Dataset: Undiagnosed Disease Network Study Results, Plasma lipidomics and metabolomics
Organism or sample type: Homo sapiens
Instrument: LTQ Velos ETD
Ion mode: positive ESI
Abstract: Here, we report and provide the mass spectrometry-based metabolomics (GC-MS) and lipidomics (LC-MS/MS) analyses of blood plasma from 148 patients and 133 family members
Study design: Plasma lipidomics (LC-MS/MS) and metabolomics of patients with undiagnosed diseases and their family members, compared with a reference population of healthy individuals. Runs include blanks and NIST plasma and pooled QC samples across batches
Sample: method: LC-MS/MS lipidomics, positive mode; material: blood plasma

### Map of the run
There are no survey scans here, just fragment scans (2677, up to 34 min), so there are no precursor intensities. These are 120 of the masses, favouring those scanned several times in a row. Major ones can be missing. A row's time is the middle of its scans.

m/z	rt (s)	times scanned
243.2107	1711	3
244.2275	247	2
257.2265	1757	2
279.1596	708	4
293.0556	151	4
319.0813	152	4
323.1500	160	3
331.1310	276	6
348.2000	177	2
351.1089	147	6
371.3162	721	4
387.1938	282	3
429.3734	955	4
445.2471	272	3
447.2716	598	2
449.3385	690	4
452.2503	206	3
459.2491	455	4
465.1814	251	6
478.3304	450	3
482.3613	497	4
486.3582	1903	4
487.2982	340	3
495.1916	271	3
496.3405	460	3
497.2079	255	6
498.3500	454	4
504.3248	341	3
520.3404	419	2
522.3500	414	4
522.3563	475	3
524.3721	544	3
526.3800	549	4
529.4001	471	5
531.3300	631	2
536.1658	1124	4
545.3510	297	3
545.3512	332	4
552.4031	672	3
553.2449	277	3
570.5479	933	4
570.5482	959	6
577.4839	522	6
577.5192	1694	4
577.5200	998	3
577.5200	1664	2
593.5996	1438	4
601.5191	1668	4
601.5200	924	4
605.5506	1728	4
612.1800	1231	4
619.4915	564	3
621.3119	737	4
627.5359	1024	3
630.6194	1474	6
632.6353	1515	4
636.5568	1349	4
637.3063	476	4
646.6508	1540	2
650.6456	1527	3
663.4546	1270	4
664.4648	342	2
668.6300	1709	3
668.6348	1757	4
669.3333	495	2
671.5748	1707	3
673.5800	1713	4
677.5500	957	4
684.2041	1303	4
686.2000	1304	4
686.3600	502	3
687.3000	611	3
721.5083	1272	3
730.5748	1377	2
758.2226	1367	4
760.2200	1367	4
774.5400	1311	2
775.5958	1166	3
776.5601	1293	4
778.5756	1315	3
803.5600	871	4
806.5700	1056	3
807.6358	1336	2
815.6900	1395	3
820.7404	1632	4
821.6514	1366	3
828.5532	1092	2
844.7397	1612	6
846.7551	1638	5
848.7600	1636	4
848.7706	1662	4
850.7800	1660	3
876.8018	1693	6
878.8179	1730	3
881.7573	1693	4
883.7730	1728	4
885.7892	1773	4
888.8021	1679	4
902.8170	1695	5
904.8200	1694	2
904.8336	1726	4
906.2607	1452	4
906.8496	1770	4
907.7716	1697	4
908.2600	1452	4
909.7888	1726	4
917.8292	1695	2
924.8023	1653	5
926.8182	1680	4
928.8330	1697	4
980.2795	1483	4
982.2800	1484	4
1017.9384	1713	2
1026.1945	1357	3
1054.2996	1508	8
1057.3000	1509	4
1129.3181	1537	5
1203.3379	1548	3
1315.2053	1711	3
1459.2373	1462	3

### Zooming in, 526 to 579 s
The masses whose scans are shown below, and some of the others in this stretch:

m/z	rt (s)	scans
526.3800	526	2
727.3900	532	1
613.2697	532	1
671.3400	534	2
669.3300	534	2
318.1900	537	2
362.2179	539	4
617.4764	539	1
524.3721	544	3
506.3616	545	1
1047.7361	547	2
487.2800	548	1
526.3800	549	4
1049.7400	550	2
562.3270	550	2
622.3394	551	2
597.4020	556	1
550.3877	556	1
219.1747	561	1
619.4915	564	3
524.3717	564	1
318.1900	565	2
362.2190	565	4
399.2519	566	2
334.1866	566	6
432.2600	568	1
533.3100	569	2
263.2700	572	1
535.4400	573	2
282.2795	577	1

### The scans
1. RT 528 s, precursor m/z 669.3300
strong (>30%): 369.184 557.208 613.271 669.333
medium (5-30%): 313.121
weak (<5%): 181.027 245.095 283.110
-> Tentative formulas, best first: C41H46N2NaO5+ 0.33. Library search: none.

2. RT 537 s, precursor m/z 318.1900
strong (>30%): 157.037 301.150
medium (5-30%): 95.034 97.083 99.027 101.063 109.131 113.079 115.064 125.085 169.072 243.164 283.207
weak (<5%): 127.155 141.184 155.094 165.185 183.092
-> The ion is C15H28NO6+. A better scan would help confirm this.

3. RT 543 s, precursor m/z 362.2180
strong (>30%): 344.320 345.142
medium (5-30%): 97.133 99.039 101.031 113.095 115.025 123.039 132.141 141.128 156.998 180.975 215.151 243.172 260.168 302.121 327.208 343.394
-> The ion is C17H32NO7+. A better scan would help confirm this.

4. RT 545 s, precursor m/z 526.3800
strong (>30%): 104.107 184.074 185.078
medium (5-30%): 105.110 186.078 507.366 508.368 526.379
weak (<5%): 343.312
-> Ion formula probably C26H55NO7P+. Class: Glycerophospholipids. The selected precursor is its M+2 isotope peak.

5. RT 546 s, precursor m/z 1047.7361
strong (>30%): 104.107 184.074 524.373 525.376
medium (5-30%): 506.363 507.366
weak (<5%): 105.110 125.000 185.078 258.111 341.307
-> The ion is C52H109N2O14P2+. Class: Glycerophospholipids.
Peak assignments: 104.107 = C5H14NO+; 184.074 = C5H15NO4P+

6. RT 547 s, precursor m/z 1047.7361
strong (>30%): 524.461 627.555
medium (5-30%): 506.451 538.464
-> The ion is C52H109N2O14P2+. A better scan would help confirm this. Some main peaks are unassigned, so the spectrum may be mixed.

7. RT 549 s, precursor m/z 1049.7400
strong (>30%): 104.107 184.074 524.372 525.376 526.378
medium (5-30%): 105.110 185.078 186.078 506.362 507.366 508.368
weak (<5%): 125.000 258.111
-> Ion formula probably C52H109N2O14P2+. The selected precursor is its M+2 isotope peak.

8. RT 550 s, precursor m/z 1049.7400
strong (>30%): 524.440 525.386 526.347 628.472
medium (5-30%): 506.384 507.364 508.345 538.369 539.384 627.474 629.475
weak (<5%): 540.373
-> Ion formula probably C52H109N2O14P2+. The selected precursor is its M+2 isotope peak.

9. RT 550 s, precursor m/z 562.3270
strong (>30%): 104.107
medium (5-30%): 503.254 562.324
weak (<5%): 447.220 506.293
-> Tentatively the lipid LPC 18:0 (C26H54NO7P, [M+K]+).
Peak assignments: 104.107 = C5H14NO+; 503.254 = C23H45KO7P+ (C3H9N lost); 562.324 = precursor

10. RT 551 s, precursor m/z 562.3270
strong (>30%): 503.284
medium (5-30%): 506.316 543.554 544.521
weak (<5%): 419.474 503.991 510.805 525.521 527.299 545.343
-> The ion is C26H54KNO7P+. A better scan would help confirm this. Some main peaks are unassigned, so the spectrum may be mixed.

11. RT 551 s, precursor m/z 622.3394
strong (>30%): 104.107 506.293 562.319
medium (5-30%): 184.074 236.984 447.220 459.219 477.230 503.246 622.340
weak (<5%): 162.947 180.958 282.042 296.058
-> Neutral losses: C2H4O2 to 562.319. Fragments with one fitting formula: 104.107 C5H14NO+. No confident formula. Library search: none.

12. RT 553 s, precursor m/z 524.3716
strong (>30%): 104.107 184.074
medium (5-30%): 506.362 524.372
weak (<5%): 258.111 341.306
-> LPC 18:0, C26H54NO7P, [M+H]+; lysophosphatidylcholine by its class-specific fragments. Branching and the place of the chain on the backbone are not determined.
Peak assignments: 104.107 = C5H14NO+; 184.074 = C5H15NO4P+; 506.362 = C26H53NO6P+ (H2O lost); 524.372 = precursor

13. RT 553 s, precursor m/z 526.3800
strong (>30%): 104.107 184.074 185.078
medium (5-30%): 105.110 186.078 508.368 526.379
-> Ion formula probably C26H55NO7P+. The selected precursor is its M+2 isotope peak.

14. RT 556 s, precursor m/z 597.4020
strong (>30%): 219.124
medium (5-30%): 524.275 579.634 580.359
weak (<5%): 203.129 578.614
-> Tentative formulas, best first: C33H57O9+ 0.12. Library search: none.

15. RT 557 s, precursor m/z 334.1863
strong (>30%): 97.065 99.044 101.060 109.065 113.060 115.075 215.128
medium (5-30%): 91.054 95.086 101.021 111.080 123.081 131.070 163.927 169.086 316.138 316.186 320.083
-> Ion formula probably C15H28NO7+. This spectrum alone may not be enough to confirm it.
Peak assignments: 91.054 = C7H7+; 95.086 = C7H11+; 97.065 = C6H9O+; 99.044 = C5H7O2+; 101.060 = C5H9O2+; 109.065 = C7H9O+; 111.080 = C7H11O+; 113.060 = C6H9O2+; 115.075 = C6H11O2+; 123.081 = C8H11O+; 131.070 = C6H11O3+; 169.086 = C9H13O3+; 215.128 = C11H19O4+

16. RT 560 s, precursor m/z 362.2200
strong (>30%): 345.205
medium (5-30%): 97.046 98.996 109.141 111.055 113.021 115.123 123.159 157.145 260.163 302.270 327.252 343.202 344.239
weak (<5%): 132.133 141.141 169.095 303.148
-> Fragments with one fitting formula: 157.145 C7H17N4+, 115.123 C6H15N2+, 111.055 C5H7N2O+. No confident formula. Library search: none.

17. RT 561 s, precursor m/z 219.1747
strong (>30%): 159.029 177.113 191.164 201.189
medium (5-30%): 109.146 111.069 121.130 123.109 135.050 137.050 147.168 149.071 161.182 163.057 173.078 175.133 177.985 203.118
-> Ion formula probably C15H23O+. A better scan would help confirm this. Some main peaks are unassigned, so the spectrum may be mixed.

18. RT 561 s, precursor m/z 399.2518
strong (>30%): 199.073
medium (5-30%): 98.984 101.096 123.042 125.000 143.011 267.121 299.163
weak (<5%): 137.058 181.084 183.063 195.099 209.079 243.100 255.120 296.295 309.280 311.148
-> Likely Tri(butoxyethyl)phosphate, CCCCOCCOP(=O)(OCCOCCCC)OCCOCCCC (C18H39O7P, [M+H]+). Class: Organic phosphoric acids and derivatives.
Peak assignments: 98.984 = H4O4P+; 101.096 = C6H13O+; 125.000 = C2H6O4P+; 143.011 = C2H8O5P+; 199.073 = C6H16O5P+; 243.100 = C8H20O6P+; 299.163 = C12H28O6P+
Structure candidates for C18H39O7P [M+H]+, most likely first: Tri(butoxyethyl)phosphate, CCCCOCCOP(=O)(OCCOCCCC)OCCOCCCC 0.90; something else 0.10

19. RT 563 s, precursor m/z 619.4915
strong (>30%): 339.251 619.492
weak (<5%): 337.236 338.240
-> Ion formula probably C36H68NaO6+.
Peak assignments: 339.251 = C18H36NaO4+; 619.492 = precursor

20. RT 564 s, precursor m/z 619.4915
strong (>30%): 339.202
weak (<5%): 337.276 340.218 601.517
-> Ion formula probably C36H68NaO6+. A better scan would help confirm this.

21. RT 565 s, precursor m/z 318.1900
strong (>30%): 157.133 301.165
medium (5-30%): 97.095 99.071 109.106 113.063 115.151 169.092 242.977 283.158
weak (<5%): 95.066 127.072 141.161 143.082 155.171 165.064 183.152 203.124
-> Ion formula probably C15H28NO6+. A better scan would help confirm this.
Peak assignments: 301.165 = C15H25O6+ (NH3 lost)

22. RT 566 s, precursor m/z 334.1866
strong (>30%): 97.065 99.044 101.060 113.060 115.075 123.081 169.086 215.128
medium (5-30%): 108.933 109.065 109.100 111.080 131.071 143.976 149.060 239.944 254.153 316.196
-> Ion formula probably C15H28NO7+. This spectrum alone may not be enough to confirm it.
Peak assignments: 97.065 = C6H9O+; 99.044 = C5H7O2+; 101.060 = C5H9O2+; 109.065 = C7H9O+; 111.080 = C7H11O+; 113.060 = C6H9O2+; 115.075 = C6H11O2+; 123.081 = C8H11O+; 131.071 = C6H11O3+; 149.060 = C9H9O2+; 169.086 = C9H13O3+; 215.128 = C11H19O4+; 254.153 = C14H22O4+•

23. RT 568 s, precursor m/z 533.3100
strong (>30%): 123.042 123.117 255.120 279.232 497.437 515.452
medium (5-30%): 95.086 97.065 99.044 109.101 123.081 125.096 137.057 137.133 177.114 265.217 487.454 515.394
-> Ion formula probably C30H45O8+. A better scan would help confirm this.

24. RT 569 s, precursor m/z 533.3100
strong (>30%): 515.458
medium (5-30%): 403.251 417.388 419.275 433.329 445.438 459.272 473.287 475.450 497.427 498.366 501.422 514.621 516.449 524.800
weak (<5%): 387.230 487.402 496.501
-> Ion formula probably C30H45O8+. A better scan would help confirm this. Some main peaks are unassigned, so the spectrum may be mixed.

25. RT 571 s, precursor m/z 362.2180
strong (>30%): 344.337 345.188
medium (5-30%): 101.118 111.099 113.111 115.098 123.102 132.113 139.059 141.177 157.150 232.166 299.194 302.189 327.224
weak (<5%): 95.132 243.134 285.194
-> The ion is C17H32NO7+. A better scan would help confirm this.

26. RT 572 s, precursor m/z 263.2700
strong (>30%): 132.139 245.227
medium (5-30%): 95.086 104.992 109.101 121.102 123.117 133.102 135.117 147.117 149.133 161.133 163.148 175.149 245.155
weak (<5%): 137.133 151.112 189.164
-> Ion formula probably C14H35N2O2+. A better scan would help confirm this.
Peak assignments: 95.086 = C7H11+; 109.101 = C8H13+; 121.102 = C9H13+; 123.117 = C9H15+; 132.139 = C7H18NO+; 135.117 = C10H15+

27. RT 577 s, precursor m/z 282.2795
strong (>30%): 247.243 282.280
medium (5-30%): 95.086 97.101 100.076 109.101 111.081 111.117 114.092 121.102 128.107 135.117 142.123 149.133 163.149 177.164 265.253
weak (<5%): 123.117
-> Tentatively the lipid FA 18:1 amide (C18H35NO, [M+H]+).
Peak assignments: 95.086 = C7H11+; 97.101 = C7H13+; 100.076 = C5H10NO+; 109.101 = C8H13+; 111.081 = C7H11O+; 111.117 = C8H15+; 114.092 = C6H12NO+; 121.102 = C9H13+; 123.117 = C9H15+; 128.107 = C7H14NO+; 135.117 = C10H15+; 142.123 = C8H16NO+; 149.133 = C11H17+; 247.243 = C18H31+ (H2O + NH3 lost); 265.253 = C18H33O+ (NH3 lost); 282.280 = precursor

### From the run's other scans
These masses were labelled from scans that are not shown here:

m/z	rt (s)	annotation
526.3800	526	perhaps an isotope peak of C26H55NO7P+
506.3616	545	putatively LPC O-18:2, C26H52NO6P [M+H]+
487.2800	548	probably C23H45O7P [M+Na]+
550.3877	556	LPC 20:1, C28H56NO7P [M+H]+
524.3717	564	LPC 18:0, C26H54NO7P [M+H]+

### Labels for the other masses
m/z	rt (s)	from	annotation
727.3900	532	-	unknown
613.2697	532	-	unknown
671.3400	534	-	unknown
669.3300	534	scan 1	unknown
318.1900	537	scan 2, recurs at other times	probably C15H28NO6+ (perhaps background, or a peak's tail)
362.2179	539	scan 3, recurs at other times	probably C17H32NO7+ (perhaps background, or a peak's tail)
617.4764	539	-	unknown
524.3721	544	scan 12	LPC 18:0, C26H54NO7P [M+H]+
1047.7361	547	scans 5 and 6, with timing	probably [2M+H]+ of the molecule that gives 524.3721 (LPC 18:0)
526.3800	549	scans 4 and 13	perhaps an isotope peak of C26H55NO7P+
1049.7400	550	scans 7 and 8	perhaps an isotope peak of C52H109N2O14P2+
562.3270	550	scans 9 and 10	tentatively LPC 18:0, C26H54NO7P [M+K]+
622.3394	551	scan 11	unknown
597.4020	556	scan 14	unknown
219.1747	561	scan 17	tentatively C15H23O+ (the spectrum may be mixed)
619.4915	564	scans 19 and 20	tentatively C36H68NaO6+
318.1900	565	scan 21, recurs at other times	tentatively C15H28NO6+ (perhaps background, or a peak's tail)
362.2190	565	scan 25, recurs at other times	probably C17H32NO7+ (perhaps background, or a peak's tail)
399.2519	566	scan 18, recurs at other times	likely Tri(butoxyethyl)phosphate, C18H39O7P [M+H]+, usually a lab contaminant (perhaps background, or a peak's tail)
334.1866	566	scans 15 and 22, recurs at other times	tentatively C15H28NO7+ (perhaps background, or a peak's tail)
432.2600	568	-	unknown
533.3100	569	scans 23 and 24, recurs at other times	tentatively C30H45O8+ (perhaps background, or a peak's tail)
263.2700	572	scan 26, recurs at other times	tentatively C14H35N2O2+ (perhaps background, or a peak's tail)
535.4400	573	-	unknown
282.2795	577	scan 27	tentatively FA 18:1 amide, C18H35NO [M+H]+, usually a lab contaminant

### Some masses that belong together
- At 544 s, 2 masses probably come from one molecule, LPC 18:0 (C26H54NO7P): 524.3721 [M+H]+ and 1047.7361 [2M+H]+.